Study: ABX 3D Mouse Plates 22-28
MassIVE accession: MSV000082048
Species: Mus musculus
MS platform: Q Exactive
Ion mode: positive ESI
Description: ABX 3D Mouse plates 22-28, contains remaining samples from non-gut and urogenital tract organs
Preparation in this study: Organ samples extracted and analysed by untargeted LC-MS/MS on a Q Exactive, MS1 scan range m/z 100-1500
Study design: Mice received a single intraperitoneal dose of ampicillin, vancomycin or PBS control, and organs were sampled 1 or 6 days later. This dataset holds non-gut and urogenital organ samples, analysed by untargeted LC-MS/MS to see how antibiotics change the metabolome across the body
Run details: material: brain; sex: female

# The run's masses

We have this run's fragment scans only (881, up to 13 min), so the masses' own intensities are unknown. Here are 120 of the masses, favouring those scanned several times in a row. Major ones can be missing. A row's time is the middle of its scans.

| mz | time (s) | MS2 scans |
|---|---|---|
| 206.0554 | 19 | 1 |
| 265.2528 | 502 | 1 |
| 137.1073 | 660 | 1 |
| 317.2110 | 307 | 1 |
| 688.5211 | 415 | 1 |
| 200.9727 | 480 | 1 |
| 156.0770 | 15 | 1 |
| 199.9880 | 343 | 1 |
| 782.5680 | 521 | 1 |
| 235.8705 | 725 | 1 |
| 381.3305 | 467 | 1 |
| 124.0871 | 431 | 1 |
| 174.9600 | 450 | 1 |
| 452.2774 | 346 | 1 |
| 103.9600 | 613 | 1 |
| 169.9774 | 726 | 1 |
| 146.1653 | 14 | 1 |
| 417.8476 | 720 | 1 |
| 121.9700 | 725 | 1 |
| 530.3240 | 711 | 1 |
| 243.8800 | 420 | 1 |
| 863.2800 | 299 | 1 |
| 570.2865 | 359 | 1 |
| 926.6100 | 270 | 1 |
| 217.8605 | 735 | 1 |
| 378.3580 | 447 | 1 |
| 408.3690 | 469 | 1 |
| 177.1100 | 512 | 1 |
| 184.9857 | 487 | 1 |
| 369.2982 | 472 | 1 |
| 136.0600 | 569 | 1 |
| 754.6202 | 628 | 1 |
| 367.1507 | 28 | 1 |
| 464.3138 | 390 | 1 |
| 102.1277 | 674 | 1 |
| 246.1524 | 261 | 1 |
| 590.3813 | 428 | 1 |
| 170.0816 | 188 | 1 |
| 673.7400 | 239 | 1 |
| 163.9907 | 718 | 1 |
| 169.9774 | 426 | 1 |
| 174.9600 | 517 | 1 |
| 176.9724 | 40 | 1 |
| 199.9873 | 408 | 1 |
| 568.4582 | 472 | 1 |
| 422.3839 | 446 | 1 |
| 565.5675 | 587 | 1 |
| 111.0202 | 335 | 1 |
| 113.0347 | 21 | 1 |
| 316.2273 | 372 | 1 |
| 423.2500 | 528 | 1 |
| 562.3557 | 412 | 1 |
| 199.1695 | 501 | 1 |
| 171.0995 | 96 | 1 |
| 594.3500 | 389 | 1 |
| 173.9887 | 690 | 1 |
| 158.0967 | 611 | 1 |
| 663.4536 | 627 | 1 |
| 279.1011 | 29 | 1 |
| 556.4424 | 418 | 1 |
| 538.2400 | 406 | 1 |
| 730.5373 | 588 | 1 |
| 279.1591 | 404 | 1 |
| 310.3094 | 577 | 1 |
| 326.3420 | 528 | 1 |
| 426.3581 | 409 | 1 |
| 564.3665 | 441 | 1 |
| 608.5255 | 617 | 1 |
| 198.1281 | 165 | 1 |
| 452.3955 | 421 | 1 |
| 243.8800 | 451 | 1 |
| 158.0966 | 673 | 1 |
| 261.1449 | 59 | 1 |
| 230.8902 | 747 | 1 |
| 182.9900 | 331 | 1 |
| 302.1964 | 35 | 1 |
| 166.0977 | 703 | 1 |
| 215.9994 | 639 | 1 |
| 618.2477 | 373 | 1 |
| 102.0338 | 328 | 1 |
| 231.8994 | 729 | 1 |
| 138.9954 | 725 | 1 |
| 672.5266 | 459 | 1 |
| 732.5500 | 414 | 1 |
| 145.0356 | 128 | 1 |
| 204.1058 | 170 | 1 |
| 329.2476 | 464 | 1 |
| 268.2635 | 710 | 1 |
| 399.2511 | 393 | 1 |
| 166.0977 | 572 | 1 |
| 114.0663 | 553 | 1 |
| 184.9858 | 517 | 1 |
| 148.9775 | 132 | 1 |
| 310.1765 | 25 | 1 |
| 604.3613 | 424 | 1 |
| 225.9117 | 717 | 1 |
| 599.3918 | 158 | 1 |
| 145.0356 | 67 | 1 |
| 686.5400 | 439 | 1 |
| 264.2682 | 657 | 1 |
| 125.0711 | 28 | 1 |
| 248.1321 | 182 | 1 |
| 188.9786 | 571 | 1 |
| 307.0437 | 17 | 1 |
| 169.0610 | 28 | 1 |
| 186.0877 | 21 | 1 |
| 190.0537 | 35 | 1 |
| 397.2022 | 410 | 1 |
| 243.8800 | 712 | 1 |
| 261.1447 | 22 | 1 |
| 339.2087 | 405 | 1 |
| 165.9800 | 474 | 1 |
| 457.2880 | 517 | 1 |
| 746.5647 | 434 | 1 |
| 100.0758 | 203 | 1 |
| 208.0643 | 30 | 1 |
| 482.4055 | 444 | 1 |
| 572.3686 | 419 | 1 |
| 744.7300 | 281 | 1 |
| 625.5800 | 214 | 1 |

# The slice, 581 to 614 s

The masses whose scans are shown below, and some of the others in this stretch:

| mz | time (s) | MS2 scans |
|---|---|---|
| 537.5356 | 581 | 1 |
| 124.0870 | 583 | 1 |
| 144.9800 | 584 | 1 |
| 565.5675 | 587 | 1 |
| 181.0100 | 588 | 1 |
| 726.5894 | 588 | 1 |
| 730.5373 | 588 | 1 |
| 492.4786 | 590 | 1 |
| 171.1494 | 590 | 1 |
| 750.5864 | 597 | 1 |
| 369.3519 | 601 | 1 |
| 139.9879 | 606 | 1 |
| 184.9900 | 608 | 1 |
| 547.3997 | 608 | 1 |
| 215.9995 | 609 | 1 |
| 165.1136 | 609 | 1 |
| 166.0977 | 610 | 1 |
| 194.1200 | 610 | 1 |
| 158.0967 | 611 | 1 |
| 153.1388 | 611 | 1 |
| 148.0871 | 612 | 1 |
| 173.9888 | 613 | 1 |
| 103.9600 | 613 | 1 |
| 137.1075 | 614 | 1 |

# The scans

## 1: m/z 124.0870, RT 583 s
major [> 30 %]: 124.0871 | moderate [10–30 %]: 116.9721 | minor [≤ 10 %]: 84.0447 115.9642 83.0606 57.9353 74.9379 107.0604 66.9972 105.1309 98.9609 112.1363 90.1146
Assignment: Reads as inorganic or metal-containing ion.

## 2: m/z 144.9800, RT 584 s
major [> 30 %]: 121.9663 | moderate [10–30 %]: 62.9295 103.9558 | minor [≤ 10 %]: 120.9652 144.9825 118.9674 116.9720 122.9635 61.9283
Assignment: Reads as inorganic or metal-containing ion.

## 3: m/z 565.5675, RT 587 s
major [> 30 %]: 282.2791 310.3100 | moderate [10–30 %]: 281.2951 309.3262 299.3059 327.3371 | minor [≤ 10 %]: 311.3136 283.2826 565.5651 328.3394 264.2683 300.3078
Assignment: Likely N-[2-(hexadecanoylamino)ethyl]octadecanamide, CCCCCCCCCCCCCCCCCC(=O)NCCNC(=O)CCCCCCCCCCCCCCC or a close isomer (C36H72N2O2, [M+H]+). Class: Fatty Acyls.
Assigned peaks: 565.5651 C36H73N2O2+ (precursor); 327.3371 C20H43N2O+; 310.3100 C20H40NO+; 309.3262 C20H41N2+; 299.3059 C18H39N2O+; 282.2791 C18H36NO+; 281.2951 C18H37N2+

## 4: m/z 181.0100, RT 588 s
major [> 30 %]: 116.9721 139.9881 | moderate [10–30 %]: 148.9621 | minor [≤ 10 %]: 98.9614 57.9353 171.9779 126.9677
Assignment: Reads as inorganic or metal-containing ion.

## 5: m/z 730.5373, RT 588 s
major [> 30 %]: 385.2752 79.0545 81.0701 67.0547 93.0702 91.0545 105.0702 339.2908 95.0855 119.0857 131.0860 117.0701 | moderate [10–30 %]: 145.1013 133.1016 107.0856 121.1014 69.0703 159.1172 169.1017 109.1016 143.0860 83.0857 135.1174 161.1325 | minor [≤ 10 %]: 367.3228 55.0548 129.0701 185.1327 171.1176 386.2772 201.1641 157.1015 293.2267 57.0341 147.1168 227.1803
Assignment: Ion C47H72NO5+, likely [M+NH4]+ of C47H68O5; structure open.
Assigned peaks: 385.2752 C25H37O3+; 339.2908 C21H39O3+; 293.2267 C22H29+; 227.1803 C17H23+; 201.1641 C15H21+; 185.1327 C14H17+; 171.1176 C13H15+; 169.1017 C13H13+; 161.1325 C12H17+; 159.1172 C12H15+; 157.1015 C12H13+; 147.1168 C11H15+; 145.1013 C11H13+; 143.0860 C11H11+; 135.1174 C10H15+; 133.1016 C10H13+; 131.0860 C10H11+; 129.0701 C10H9+; 121.1014 C9H13+; 119.0857 C9H11+; 117.0701 C9H9+; 109.1016 C8H13+; 107.0856 C8H11+; 105.0702 C8H9+; 95.0855 C7H11+; 93.0702 C7H9+; 91.0545 C7H7+; 83.0857 C6H11+; 81.0701 C6H9+; 79.0545 C6H7+; 69.0703 C5H9+; 67.0547 C5H7+; 57.0341 C3H5O+; 55.0548 C4H7+

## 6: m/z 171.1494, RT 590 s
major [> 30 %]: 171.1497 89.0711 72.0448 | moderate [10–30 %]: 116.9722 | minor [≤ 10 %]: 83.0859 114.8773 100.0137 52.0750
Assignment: Tentatively 3-Cyclohexyl-1,1-dimethylurea, CN(C)C(=O)NC1CCCCC1 (C9H18N2O, [M+H]+).
Assigned peaks: 171.1497 C9H19N2O+ (precursor); 89.0711 C3H9N2O+ (loss of C6H10); 83.0859 C6H11+ (loss of C3H8N2O); 72.0448 C3H6NO+ (loss of C6H13N)
Candidates for C9H18N2O [M+H]+, with the chance of each: 3-Cyclohexyl-1,1-dimethylurea, CN(C)C(=O)NC1CCCCC1 0.57; something else 0.43

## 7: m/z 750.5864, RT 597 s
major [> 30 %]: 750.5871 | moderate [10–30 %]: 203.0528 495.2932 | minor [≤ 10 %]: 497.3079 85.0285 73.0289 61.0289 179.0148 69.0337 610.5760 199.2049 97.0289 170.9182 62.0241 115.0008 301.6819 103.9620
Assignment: Tentatively the lipid HexCer 36:1;O2 (C42H81NO8, [M+Na]+).
Assigned peaks: 750.5871 C42H81NNaO8+ (precursor); 610.5760 C38H76NO4+; 497.3079 C25H46NaO8+; 495.2932 C25H44NaO8+; 203.0528 C6H12NaO6+; 115.0008 C2H4NaO4+; 97.0289 C5H5O2+; 85.0285 C4H5O2+; 73.0289 C3H5O2+; 69.0337 C4H5O+; 62.0241 CH4NO2+; 61.0289 C2H5O2+

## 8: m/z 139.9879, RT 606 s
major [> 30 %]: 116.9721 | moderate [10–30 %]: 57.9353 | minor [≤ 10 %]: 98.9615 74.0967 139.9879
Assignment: Reads as inorganic or metal-containing ion.

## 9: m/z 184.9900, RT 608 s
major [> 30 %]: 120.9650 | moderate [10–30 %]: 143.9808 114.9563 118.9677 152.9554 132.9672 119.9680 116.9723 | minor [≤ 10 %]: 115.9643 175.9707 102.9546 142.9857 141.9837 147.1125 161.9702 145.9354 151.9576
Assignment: Reads as inorganic or metal-containing ion.

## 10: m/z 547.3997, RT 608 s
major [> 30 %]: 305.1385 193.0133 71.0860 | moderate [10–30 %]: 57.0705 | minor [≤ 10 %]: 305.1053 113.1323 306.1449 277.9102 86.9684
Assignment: Ion C33H55O6+, likely [M+H]+ of C33H54O6; structure open. Class: Benzene and substituted derivatives.
Assigned peaks: 305.1385 C17H21O5+; 193.0133 C9H5O5+; 113.1323 C8H17+; 71.0860 C5H11+; 57.0705 C4H9+

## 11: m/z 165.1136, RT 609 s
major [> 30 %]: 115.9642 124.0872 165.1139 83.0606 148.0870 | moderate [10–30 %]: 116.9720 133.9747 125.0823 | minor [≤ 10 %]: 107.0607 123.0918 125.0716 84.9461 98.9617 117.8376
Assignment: Ion formula probably C8H13N4+.
Assigned peaks: 165.1139 C8H13N4+ (precursor); 148.0870 C8H10N3+ (loss of NH3); 125.0823 C5H9N4+ (loss of C3H4); 124.0872 C6H10N3+ (loss of C2H3N); 123.0918 C7H11N2+ (loss of CH2N2); 107.0607 C6H7N2+ (loss of C2H6N2); 83.0606 C4H7N2+ (loss of C4H6N2)

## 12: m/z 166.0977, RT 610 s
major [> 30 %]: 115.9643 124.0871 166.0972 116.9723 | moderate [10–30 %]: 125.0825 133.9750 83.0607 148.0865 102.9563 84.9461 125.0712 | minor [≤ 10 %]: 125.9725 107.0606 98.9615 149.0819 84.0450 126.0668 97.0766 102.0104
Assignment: The ion is C8H12N3O+. A better scan would help confirm this.

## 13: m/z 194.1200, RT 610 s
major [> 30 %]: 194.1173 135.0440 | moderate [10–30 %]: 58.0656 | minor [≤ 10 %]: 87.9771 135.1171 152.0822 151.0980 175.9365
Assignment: By mass alone: 58.0656 C3H8N+. Formula: undetermined. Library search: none.

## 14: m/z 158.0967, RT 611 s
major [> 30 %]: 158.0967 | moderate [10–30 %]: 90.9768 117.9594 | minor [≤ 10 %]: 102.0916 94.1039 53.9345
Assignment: Reads as inorganic or metal-containing ion. A better scan would help confirm this.

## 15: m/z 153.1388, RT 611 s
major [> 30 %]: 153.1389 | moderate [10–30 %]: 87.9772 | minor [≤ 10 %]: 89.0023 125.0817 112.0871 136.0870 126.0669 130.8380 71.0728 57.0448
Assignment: The ion is C9H17N2+. Another ion of the same compound would help confirm this.

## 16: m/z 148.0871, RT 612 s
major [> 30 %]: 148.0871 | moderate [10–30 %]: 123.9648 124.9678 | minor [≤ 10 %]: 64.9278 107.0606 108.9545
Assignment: Ion formula probably C8H10N3+. A better scan would help confirm this.

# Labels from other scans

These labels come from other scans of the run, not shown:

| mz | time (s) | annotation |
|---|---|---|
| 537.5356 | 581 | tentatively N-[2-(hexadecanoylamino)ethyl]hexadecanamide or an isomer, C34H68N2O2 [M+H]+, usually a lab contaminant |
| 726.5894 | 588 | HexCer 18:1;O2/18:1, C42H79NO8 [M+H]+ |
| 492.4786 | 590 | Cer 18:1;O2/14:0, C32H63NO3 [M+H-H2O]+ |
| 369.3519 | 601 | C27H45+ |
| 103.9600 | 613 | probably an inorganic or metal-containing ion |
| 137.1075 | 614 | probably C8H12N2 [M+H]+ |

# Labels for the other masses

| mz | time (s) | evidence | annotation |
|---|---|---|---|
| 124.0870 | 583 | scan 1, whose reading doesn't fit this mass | unknown |
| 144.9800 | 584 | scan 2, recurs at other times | probably an inorganic or metal-containing ion (perhaps background, or a peak's tail) |
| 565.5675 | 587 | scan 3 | likely N-[2-(hexadecanoylamino)ethyl]octadecanamide or an isomer, C36H72N2O2 [M+H]+, usually a lab contaminant |
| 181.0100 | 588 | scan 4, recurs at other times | probably an inorganic or metal-containing ion (perhaps background, or a peak's tail) |
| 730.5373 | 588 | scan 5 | probably C47H68O5 [M+NH4]+ |
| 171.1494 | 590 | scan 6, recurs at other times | tentatively 3-Cyclohexyl-1,1-dimethylurea, C9H18N2O [M+H]+ (perhaps background, or a peak's tail) |
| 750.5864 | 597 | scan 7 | tentatively HexCer 36:1;O2, C42H81NO8 [M+Na]+ |
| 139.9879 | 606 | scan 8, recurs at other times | probably an inorganic or metal-containing ion (perhaps background, or a peak's tail) |
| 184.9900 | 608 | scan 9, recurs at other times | probably an inorganic or metal-containing ion (perhaps background, or a peak's tail) |
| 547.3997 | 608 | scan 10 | probably C33H54O6 [M+H]+ |
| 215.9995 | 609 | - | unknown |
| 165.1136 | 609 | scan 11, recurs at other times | tentatively C8H13N4+ (perhaps background, or a peak's tail) |
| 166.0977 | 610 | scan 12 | probably C8H12N3O+ |
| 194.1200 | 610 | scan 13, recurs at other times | unknown (perhaps background, or a peak's tail) |
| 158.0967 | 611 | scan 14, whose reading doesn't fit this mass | unknown |
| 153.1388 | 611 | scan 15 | probably C9H17N2+ |
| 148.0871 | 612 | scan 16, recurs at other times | tentatively C8H10N3+ (perhaps background, or a peak's tail) |
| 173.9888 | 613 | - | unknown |